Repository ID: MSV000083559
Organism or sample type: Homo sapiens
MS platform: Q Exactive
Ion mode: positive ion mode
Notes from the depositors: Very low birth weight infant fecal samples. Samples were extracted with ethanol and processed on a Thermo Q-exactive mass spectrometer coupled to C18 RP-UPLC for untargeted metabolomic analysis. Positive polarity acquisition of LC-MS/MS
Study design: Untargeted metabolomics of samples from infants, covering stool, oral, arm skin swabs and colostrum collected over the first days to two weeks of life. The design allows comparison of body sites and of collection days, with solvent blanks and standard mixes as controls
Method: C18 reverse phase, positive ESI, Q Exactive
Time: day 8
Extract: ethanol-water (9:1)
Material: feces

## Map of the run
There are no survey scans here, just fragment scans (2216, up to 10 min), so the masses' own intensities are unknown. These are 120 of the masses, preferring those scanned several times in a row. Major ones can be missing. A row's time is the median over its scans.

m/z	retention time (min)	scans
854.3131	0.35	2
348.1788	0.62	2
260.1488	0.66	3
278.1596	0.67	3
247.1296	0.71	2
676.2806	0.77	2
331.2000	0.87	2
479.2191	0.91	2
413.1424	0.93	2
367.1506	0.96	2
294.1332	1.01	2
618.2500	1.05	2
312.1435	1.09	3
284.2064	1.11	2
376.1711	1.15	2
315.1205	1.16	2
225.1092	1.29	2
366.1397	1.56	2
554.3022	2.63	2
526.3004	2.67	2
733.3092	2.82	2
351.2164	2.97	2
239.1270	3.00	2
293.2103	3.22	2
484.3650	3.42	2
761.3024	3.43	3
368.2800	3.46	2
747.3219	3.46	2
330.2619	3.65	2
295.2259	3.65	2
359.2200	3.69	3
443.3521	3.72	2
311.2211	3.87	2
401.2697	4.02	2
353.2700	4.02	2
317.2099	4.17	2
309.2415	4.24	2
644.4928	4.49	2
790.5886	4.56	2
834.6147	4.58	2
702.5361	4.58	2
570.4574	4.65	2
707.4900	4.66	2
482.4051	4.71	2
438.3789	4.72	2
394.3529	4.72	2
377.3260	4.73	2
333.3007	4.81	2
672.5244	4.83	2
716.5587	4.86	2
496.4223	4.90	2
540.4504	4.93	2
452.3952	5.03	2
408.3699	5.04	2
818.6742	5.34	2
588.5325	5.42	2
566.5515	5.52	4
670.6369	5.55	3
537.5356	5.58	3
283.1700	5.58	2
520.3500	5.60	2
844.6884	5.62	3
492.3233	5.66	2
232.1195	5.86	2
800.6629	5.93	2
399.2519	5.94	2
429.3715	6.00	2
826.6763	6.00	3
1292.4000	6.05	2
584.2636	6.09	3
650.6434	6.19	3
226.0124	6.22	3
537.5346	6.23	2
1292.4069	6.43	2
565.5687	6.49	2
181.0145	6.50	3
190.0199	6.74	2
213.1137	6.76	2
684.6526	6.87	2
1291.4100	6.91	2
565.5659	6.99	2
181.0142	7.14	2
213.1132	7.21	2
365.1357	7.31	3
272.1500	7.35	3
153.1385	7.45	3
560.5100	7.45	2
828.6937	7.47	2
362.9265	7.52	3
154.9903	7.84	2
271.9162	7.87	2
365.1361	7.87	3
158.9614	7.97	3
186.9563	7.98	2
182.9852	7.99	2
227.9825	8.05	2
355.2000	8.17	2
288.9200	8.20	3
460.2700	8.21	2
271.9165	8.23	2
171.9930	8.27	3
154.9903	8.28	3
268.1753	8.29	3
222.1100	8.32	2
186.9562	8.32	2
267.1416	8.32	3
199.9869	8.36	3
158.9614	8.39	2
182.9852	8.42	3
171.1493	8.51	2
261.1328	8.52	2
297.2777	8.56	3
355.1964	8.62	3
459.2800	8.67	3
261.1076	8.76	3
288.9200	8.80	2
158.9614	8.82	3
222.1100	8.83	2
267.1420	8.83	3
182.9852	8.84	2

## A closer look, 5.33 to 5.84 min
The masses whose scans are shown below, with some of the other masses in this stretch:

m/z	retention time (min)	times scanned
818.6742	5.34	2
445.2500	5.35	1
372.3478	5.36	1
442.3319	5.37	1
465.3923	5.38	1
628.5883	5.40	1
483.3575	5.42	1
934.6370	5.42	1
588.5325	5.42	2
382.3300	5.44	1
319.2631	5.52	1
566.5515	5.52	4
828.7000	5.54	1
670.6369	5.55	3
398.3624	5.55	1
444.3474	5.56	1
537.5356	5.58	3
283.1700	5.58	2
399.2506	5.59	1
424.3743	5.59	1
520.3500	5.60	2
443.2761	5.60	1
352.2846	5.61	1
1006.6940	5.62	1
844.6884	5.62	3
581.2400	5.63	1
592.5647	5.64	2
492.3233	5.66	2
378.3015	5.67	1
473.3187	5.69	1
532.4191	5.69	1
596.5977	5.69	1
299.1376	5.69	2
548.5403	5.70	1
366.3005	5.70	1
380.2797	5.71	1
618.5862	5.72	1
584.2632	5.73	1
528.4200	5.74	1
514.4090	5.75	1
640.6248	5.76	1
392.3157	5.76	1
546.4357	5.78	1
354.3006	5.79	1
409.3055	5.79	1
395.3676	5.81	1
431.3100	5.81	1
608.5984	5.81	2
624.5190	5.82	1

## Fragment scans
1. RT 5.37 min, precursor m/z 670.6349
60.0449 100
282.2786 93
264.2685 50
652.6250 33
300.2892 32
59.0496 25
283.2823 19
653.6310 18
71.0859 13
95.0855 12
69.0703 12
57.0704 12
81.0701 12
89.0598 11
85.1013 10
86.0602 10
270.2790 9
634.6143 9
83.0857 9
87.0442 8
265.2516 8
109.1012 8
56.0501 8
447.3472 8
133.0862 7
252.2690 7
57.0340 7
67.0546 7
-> Composition C41H84NO5+; not identified further. (p = 0.99). Class: Sphingolipids.
Peak formulas, by exact mass: 56.0501 C3H6N+; 57.0340 C3H5O+; 57.0704 C4H9+; 59.0496 C3H7O+; 60.0449 C2H6NO+; 67.0546 C5H7+; 69.0703 C5H9+; 71.0859 C5H11+; 81.0701 C6H9+; 83.0857 C6H11+; 85.1013 C6H13+; 86.0602 C4H8NO+; 87.0442 C4H7O2+; 95.0855 C7H11+; 109.1012 C8H13+; 252.2690 C17H34N+; 264.2685 C18H34N+; 265.2516 C18H33O+; 270.2790 C17H36NO+; 282.2786 C18H36NO+; 300.2892 C18H38NO2+; 634.6143 C41H80NO3+; 652.6250 C41H82NO4+

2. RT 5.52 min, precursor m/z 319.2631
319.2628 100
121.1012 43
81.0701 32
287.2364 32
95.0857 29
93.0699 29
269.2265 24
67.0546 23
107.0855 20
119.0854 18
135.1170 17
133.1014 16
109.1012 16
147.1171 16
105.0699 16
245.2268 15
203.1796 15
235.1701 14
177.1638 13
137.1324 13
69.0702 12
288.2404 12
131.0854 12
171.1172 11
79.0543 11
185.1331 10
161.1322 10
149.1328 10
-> A weak lead: FA 20:3;O methyl ester, C21H36O3, [M+H-H2O]+. (p = 0.74).
Peak formulas, by exact mass: 67.0546 C5H7+; 69.0702 C5H9+; 79.0543 C6H7+; 81.0701 C6H9+; 93.0699 C7H9+; 95.0857 C7H11+; 105.0699 C8H9+; 107.0855 C8H11+; 109.1012 C8H13+; 119.0854 C9H11+; 121.1012 C9H13+; 131.0854 C10H11+; 133.1014 C10H13+; 135.1170 C10H15+; 137.1324 C10H17+; 147.1171 C11H15+; 149.1328 C11H17+; 161.1322 C12H17+; 171.1172 C13H15+; 177.1638 C13H21+; 203.1796 C15H23+; 235.1701 C15H23O2+; 245.2268 C18H29+; 269.2265 C20H29+; 287.2364 C20H31O+; 319.2628 C21H35O2+ (precursor)

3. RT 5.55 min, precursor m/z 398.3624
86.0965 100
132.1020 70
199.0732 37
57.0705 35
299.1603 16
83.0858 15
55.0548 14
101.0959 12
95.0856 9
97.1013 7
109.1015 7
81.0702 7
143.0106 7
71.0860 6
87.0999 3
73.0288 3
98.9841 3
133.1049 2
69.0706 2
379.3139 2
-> Tentatively 4-methyl-2-(octadecanoylamino)pentanoic acid, CCCCCCCCCCCCCCCCCC(=O)NC(CC(C)C)C(=O)O or a related isomer (C24H47NO3, [M+H]+). (p = 0.54). Class: Carboxylic acids and derivatives.
Peak formulas, by exact mass: 55.0548 C4H7+; 57.0705 C4H9+; 71.0860 C5H11+; 81.0702 C6H9+; 83.0858 C6H11+; 86.0965 C5H12N+; 95.0856 C7H11+; 97.1013 C7H13+; 101.0959 C6H13O+; 109.1015 C8H13+; 132.1020 C6H14NO2+

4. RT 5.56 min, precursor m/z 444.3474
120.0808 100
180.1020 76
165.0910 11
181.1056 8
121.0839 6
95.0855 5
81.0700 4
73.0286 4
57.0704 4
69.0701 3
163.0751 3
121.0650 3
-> C28H46NO3+; most likely C28H45NO3 as [M+H]+. No structure assigned. (p = 0.99). Class: Carboxylic acids and derivatives.
Possible structures for C28H45NO3 [M+H]+ (probability): 0.19 CCCCCCCCCCCCCCCC=CC(=O)NC(Cc1ccccc1)C(=O)OC (in silico); 0.81 not listed
Peak formulas, by exact mass: 73.0286 C3H5O2+; 81.0700 C6H9+; 95.0855 C7H11+; 120.0808 C8H10N+; 165.0910 C10H13O2+; 180.1020 C10H14NO2+

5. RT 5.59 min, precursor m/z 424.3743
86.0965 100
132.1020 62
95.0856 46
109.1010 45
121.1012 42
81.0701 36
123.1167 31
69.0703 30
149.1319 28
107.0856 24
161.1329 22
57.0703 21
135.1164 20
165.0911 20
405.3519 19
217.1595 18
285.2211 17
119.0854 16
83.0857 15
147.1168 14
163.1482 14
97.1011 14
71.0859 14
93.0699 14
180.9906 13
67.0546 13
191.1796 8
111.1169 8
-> Small ions: 163.1482 C12H19+, 161.1329 C12H17+, 149.1319 C11H17+, 147.1168 C11H15+, 135.1164 C10H15+, 123.1167 C9H15+, 121.1012 C9H13+, 119.0854 C9H11+, 111.1169 C8H15+, 109.1010 C8H13+, 107.0856 C8H11+, 97.1011 C7H13+, 95.0856 C7H11+, 93.0699 C7H9+, 86.0965 C5H12N+, 83.0857 C6H11+, 81.0701 C6H9+, 71.0859 C5H11+, 69.0703 C5H9+, 67.0546 C5H7+, 57.0703 C4H9+. Commonly read as 86.0965 (leucine or isoleucine immonium), though other structures fit.

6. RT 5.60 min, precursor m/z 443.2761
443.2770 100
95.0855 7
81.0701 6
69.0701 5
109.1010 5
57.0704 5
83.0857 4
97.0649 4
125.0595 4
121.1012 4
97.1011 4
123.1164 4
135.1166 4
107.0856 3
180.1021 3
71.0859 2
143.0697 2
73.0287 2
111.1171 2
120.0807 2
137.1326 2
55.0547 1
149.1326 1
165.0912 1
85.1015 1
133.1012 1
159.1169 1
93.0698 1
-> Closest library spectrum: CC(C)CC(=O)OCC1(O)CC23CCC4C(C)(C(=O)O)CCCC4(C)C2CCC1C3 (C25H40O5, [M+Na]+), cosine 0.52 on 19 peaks; too weak to name it. Formula candidates: C27H39O5+, score 0.13; C22H39N2O7+, score 0.09. Small ions: 159.1169 C12H15+, 149.1326 C11H17+, 137.1326 C10H17+, 135.1166 C10H15+, 133.1012 C10H13+, 123.1164 C9H15+, 121.1012 C9H13+, 120.0807 C8H10N+, 111.1171 C8H15+, 109.1010 C8H13+, 107.0856 C8H11+, 97.1011 C7H13+, 95.0855 C7H11+, 93.0698 C7H9+, 85.1015 C6H13+, 83.0857 C6H11+, 81.0701 C6H9+, 73.0287 C3H5O2+, 71.0859 C5H11+, 69.0701 C5H9+, 57.0704 C4H9+, 55.0547 C4H7+. Commonly read as 120.0807 (phenylalanine immonium), though other structures fit.

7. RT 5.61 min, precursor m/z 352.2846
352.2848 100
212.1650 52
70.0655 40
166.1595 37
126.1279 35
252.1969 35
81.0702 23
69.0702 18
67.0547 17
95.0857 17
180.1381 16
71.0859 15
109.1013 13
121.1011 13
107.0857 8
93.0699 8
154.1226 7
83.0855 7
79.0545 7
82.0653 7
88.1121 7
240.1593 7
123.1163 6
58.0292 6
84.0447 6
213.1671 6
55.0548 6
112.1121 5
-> Composition C21H38NO3+; not identified further. (p = 0.98).
Peak formulas, by exact mass: 55.0548 C4H7+; 58.0292 C2H4NO+; 67.0547 C5H7+; 69.0702 C5H9+; 70.0655 C4H8N+; 71.0859 C5H11+; 79.0545 C6H7+; 81.0702 C6H9+; 82.0653 C5H8N+; 83.0855 C6H11+; 84.0447 C4H6NO+; 88.1121 C5H14N+; 93.0699 C7H9+; 95.0857 C7H11+; 107.0857 C8H11+; 109.1013 C8H13+; 112.1121 C7H14N+; 121.1011 C9H13+; 123.1163 C9H15+; 126.1279 C8H16N+; 154.1226 C9H16NO+; 166.1595 C11H20N+; 180.1381 C11H18NO+; 212.1650 C12H22NO2+; 240.1593 C13H22NO3+; 252.1969 C15H26NO2+; 352.2848 C21H38NO3+ (precursor)

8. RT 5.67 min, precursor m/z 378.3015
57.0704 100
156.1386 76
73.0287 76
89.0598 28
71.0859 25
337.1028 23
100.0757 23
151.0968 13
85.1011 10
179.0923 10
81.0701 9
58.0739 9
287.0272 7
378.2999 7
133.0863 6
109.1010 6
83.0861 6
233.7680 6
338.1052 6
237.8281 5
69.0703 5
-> Formula candidates: C23H40NO3+, score 0.63. If right, neutral C23H39NO3, [M+H]+. Assuming C23H40NO3+: fragment formulas: 156.1386 C9H18NO+, 109.1010 C8H13+, 100.0757 C5H10NO+, 85.1011 C6H13+, 83.0861 C6H11+, 81.0701 C6H9+, 73.0287 C3H5O2+, 71.0859 C5H11+, 69.0703 C5H9+, 57.0704 C4H9+.

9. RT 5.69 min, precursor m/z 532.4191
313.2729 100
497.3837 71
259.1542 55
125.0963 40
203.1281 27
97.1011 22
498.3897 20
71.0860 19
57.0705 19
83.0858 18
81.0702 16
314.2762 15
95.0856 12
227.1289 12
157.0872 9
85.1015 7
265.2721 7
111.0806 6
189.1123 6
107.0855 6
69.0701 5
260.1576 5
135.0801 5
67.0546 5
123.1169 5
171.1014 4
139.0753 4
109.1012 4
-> C29H58NO7+; most likely C29H54O7 as [M+NH4]+. No structure assigned. (p = 0.98). Class: Glycerolipids.
Possible structures for C29H54O7 [M+NH4]+ (probability): 0.05 CCCCCCCCCCCCCCCC(=O)OCC(CO)OC(=O)CCCCCCCC(=O)OC (in silico); 0.05 CCCCCCCCCCCCCCCC(=O)OC(CO)COC(=O)CCCCCCCC(=O)OC (in silico); 0.90 not listed
Peak formulas, by exact mass: 57.0705 C4H9+; 67.0546 C5H7+; 69.0701 C5H9+; 71.0860 C5H11+; 81.0702 C6H9+; 83.0858 C6H11+; 85.1015 C6H13+; 95.0856 C7H11+; 97.1011 C7H13+; 107.0855 C8H11+; 109.1012 C8H13+; 111.0806 C7H11O+; 123.1169 C9H15+; 125.0963 C8H13O+; 135.0801 C9H11O+; 139.0753 C8H11O2+; 171.1014 C9H15O3+; 189.1123 C9H17O4+; 203.1281 C10H19O4+; 227.1289 C12H19O4+; 259.1542 C13H23O5+; 313.2729 C19H37O3+; 497.3837 C29H53O6+

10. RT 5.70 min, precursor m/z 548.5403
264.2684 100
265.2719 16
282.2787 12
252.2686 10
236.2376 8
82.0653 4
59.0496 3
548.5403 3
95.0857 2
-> Composition C36H70NO2+; not identified further. (p = 1.00). Class: Sphingolipids.
Peak formulas, by exact mass: 82.0653 C5H8N+; 236.2376 C16H30N+; 252.2686 C17H34N+; 264.2684 C18H34N+; 282.2787 C18H36NO+; 548.5403 C36H70NO2+ (precursor)

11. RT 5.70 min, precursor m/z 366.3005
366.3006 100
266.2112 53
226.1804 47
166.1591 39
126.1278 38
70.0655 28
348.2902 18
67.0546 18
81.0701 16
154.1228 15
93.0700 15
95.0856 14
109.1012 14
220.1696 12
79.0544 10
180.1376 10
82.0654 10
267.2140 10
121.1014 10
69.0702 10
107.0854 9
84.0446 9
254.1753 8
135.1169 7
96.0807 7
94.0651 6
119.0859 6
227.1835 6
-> Composition C22H40NO3+; not identified further. (p = 0.98).
Peak formulas, by exact mass: 67.0546 C5H7+; 69.0702 C5H9+; 70.0655 C4H8N+; 79.0544 C6H7+; 81.0701 C6H9+; 82.0654 C5H8N+; 84.0446 C4H6NO+; 93.0700 C7H9+; 94.0651 C6H8N+; 95.0856 C7H11+; 96.0807 C6H10N+; 107.0854 C8H11+; 109.1012 C8H13+; 119.0859 C9H11+; 121.1014 C9H13+; 126.1278 C8H16N+; 135.1169 C10H15+; 154.1228 C9H16NO+; 166.1591 C11H20N+; 180.1376 C11H18NO+; 220.1696 C14H22NO+; 226.1804 C13H24NO2+; 254.1753 C14H24NO3+; 266.2112 C16H28NO2+; 348.2902 C22H38NO2+; 366.3006 C22H40NO3+ (precursor)

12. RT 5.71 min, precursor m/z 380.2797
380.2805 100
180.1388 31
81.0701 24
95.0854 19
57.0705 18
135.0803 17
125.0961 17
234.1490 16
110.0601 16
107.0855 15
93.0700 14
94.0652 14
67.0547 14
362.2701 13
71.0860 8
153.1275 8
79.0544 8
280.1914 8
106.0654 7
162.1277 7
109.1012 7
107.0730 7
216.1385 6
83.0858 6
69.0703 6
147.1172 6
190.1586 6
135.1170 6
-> C22H38NO4+; most likely C22H37NO4 as [M+H]+. No structure assigned. (p = 0.82).
Peak formulas, by exact mass: 57.0705 C4H9+; 67.0547 C5H7+; 69.0703 C5H9+; 71.0860 C5H11+; 79.0544 C6H7+; 81.0701 C6H9+; 83.0858 C6H11+; 93.0700 C7H9+; 94.0652 C6H8N+; 95.0854 C7H11+; 106.0654 C7H8N+; 107.0730 C7H9N+•; 107.0855 C8H11+; 109.1012 C8H13+; 110.0601 C6H8NO+; 125.0961 C8H13O+; 135.0803 C9H11O+; 135.1170 C10H15+; 147.1172 C11H15+; 153.1275 C10H17O+; 162.1277 C11H16N+; 180.1388 C11H18NO+; 190.1586 C13H20N+; 234.1490 C14H20NO2+; 280.1914 C16H26NO3+; 362.2701 C22H36NO3+; 380.2805 C22H38NO4+ (precursor)

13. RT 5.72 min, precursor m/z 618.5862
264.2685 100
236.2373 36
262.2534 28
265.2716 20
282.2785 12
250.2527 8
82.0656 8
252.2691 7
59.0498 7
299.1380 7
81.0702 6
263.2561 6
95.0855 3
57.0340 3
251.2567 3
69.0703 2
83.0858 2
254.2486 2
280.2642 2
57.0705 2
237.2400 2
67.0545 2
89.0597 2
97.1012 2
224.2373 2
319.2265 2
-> [M+H]+ of Cer 40:3;O2, C40H75NO3. (p = 0.93).
Peak formulas, by exact mass: 59.0498 C3H7O+; 81.0702 C6H9+; 82.0656 C5H8N+; 236.2373 C16H30N+; 250.2527 C17H32N+; 252.2691 C17H34N+; 262.2534 C18H32N+; 264.2685 C18H34N+; 282.2785 C18H36NO+

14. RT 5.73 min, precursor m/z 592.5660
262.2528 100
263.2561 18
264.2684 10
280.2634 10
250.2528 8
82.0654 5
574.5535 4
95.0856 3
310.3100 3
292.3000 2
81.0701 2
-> C38H74NO3+; most likely C38H73NO3 as [M+H]+. No structure assigned. (p = 0.97). Class: Fatty Acyls.
Peak formulas, by exact mass: 82.0654 C5H8N+; 250.2528 C17H32N+; 262.2528 C18H32N+; 264.2684 C18H34N+; 280.2634 C18H34NO+

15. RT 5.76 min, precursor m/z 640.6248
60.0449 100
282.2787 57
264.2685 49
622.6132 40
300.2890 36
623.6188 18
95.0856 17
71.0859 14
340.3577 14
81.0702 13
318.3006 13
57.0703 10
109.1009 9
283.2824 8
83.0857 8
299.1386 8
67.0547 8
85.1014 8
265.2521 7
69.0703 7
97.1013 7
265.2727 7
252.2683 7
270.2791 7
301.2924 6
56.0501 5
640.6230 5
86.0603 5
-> Composition C40H82NO4+; not identified further. (p = 1.00). Class: Sphingolipids.
Peak formulas, by exact mass: 56.0501 C3H6N+; 57.0703 C4H9+; 60.0449 C2H6NO+; 67.0547 C5H7+; 69.0703 C5H9+; 71.0859 C5H11+; 81.0702 C6H9+; 83.0857 C6H11+; 85.1014 C6H13+; 86.0603 C4H8NO+; 95.0856 C7H11+; 97.1013 C7H13+; 109.1009 C8H13+; 252.2683 C17H34N+; 264.2685 C18H34N+; 265.2521 C18H33O+; 270.2791 C17H36NO+; 282.2787 C18H36NO+; 300.2890 C18H38NO2+; 318.3006 C18H40NO3+; 340.3577 C22H46NO+; 622.6132 C40H80NO3+; 640.6230 C40H82NO4+ (precursor)

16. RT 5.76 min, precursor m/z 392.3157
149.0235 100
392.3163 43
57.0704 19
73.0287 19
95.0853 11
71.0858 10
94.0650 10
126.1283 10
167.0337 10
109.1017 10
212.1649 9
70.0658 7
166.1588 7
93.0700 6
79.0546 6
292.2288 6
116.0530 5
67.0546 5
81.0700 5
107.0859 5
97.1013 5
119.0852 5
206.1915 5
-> Tentative composition C24H42NO3+. (p = 0.55).
Peak formulas, by exact mass: 57.0704 C4H9+; 67.0546 C5H7+; 70.0658 C4H8N+; 71.0858 C5H11+; 73.0287 C3H5O2+; 79.0546 C6H7+; 81.0700 C6H9+; 93.0700 C7H9+; 94.0650 C6H8N+; 95.0853 C7H11+; 97.1013 C7H13+; 107.0859 C8H11+; 109.1017 C8H13+; 119.0852 C9H11+; 126.1283 C8H16N+; 149.0235 C8H5O3+; 166.1588 C11H20N+; 206.1915 C14H24N+; 212.1649 C12H22NO2+; 292.2288 C18H30NO2+; 392.3163 C24H42NO3+ (precursor)

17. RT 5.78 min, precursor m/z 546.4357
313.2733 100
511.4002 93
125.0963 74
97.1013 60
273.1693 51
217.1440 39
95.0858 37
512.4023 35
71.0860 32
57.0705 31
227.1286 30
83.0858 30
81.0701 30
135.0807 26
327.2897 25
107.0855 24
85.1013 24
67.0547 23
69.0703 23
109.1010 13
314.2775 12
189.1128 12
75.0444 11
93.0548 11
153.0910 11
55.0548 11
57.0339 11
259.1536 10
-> C30H60NO7+; most likely C30H56O7 as [M+NH4]+. No structure assigned. (p = 0.96). Class: Glycerolipids.
Possible structures for C30H56O7 [M+NH4]+ (probability): 0.06 CCCCCCCCCCCCCCCC(=O)OCC(CO)OC(=O)CCCCCCCC(=O)OCC (in silico); 0.06 CCCCCCCCCCCCCCCC(=O)OC(CO)COC(=O)CCCCCCCC(=O)OCC (in silico); 0.04 CCCCCCCCCCCCCCCC(=O)OCC(O)COC(=O)CCCCCCCC(=O)OCC (in silico); 0.84 not listed
Peak formulas, by exact mass: 55.0548 C4H7+; 57.0339 C3H5O+; 57.0705 C4H9+; 67.0547 C5H7+; 69.0703 C5H9+; 71.0860 C5H11+; 75.0444 C3H7O2+; 81.0701 C6H9+; 83.0858 C6H11+; 85.1013 C6H13+; 93.0548 C3H9O3+; 95.0858 C7H11+; 97.1013 C7H13+; 107.0855 C8H11+; 109.1010 C8H13+; 125.0963 C8H13O+; 135.0807 C9H11O+; 153.0910 C9H13O2+; 189.1128 C9H17O4+; 217.1440 C11H21O4+; 227.1286 C12H19O4+; 259.1536 C13H23O5+; 273.1693 C14H25O5+; 313.2733 C19H37O3+; 327.2897 C20H39O3+; 511.4002 C30H55O6+

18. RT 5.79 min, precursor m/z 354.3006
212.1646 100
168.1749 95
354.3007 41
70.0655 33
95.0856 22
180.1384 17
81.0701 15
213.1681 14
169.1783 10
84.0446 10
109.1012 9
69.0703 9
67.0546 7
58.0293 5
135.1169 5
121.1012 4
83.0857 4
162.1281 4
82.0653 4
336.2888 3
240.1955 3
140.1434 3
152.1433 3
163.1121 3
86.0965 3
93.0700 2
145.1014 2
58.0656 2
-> Composition C21H40NO3+; not identified further. (p = 0.99).
Peak formulas, by exact mass: 58.0293 C2H4NO+; 67.0546 C5H7+; 69.0703 C5H9+; 70.0655 C4H8N+; 81.0701 C6H9+; 83.0857 C6H11+; 84.0446 C4H6NO+; 95.0856 C7H11+; 109.1012 C8H13+; 121.1012 C9H13+; 135.1169 C10H15+; 168.1749 C11H22N+; 180.1384 C11H18NO+; 212.1646 C12H22NO2+; 354.3007 C21H40NO3+ (precursor)

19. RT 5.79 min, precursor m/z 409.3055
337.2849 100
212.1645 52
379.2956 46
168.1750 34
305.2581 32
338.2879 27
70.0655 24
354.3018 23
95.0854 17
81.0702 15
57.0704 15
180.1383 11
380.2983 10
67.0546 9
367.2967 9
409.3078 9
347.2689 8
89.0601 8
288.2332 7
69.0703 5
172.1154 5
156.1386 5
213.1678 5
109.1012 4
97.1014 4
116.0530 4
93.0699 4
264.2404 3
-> Tentative composition C23H41N2O4+. (p = 0.78).
Peak formulas, by exact mass: 57.0704 C4H9+; 67.0546 C5H7+; 69.0703 C5H9+; 70.0655 C4H8N+; 81.0702 C6H9+; 95.0854 C7H11+; 97.1014 C7H13+; 109.1012 C8H13+; 156.1386 C9H18NO+; 168.1750 C11H22N+; 180.1383 C11H18NO+; 212.1645 C12H22NO2+; 288.2332 C19H30NO+; 305.2581 C19H33N2O+; 337.2849 C20H37N2O2+; 347.2689 C21H35N2O2+; 354.3018 C21H40NO3+; 367.2967 C21H39N2O3+; 379.2956 C22H39N2O3+; 409.3078 C23H41N2O4+ (precursor)

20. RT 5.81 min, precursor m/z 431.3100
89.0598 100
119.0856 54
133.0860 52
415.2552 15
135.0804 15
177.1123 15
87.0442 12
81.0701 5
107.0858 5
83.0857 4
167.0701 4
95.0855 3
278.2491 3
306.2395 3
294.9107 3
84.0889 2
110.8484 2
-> Formula candidates: C22H43N2O6+, score 0.23. Small ions: 119.0856 C9H11+, 89.0598 C4H9O2+, 87.0442 C4H7O2+. Commonly read as 89.0598 (polyethylene glycol unit), though other structures fit.

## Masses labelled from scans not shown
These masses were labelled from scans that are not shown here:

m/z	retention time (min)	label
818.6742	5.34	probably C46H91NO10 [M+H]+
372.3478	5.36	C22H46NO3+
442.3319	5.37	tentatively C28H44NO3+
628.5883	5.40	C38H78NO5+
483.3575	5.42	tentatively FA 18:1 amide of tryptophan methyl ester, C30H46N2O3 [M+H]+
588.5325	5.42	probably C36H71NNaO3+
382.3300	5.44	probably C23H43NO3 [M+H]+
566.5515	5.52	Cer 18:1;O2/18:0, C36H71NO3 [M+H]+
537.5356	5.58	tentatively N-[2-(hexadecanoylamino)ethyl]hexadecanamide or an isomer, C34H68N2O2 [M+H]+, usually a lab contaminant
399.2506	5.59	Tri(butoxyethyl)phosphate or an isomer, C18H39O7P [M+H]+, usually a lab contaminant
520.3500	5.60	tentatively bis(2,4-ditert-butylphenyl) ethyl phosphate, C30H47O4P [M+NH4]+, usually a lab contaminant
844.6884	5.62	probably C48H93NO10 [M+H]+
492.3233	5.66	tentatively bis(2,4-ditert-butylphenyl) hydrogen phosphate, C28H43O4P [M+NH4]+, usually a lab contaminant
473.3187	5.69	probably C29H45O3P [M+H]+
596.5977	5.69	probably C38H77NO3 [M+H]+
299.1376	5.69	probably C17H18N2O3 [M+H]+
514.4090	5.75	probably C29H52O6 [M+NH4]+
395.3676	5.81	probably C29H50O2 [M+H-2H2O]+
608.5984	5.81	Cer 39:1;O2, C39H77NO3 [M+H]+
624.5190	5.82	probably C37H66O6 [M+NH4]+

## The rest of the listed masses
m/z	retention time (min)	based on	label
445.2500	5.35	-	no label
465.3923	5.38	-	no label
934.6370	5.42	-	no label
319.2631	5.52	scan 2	tentatively FA 20:3;O methyl ester, C21H36O3 [M+H-H2O]+
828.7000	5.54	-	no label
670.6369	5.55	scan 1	C41H84NO5+
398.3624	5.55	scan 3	tentatively 4-methyl-2-(octadecanoylamino)pentanoic acid or an isomer, C24H47NO3 [M+H]+
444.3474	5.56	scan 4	probably C28H45NO3 [M+H]+
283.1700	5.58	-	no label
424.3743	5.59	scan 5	no label
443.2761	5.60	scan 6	no label
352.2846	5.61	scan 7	C21H38NO3+
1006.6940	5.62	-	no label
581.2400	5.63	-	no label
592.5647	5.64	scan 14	probably C38H73NO3 [M+H]+
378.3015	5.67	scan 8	no label
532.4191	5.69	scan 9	probably C29H54O7 [M+NH4]+
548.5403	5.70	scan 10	C36H70NO2+
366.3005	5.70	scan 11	C22H40NO3+
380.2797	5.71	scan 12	probably C22H37NO4 [M+H]+
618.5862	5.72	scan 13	Cer 40:3;O2, C40H75NO3 [M+H]+
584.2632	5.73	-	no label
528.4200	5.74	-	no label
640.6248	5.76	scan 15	C40H82NO4+
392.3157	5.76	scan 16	tentatively C24H42NO3+
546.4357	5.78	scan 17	probably C30H56O7 [M+NH4]+
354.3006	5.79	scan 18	C21H40NO3+
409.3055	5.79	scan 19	tentatively C23H41N2O4+
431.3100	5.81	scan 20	no label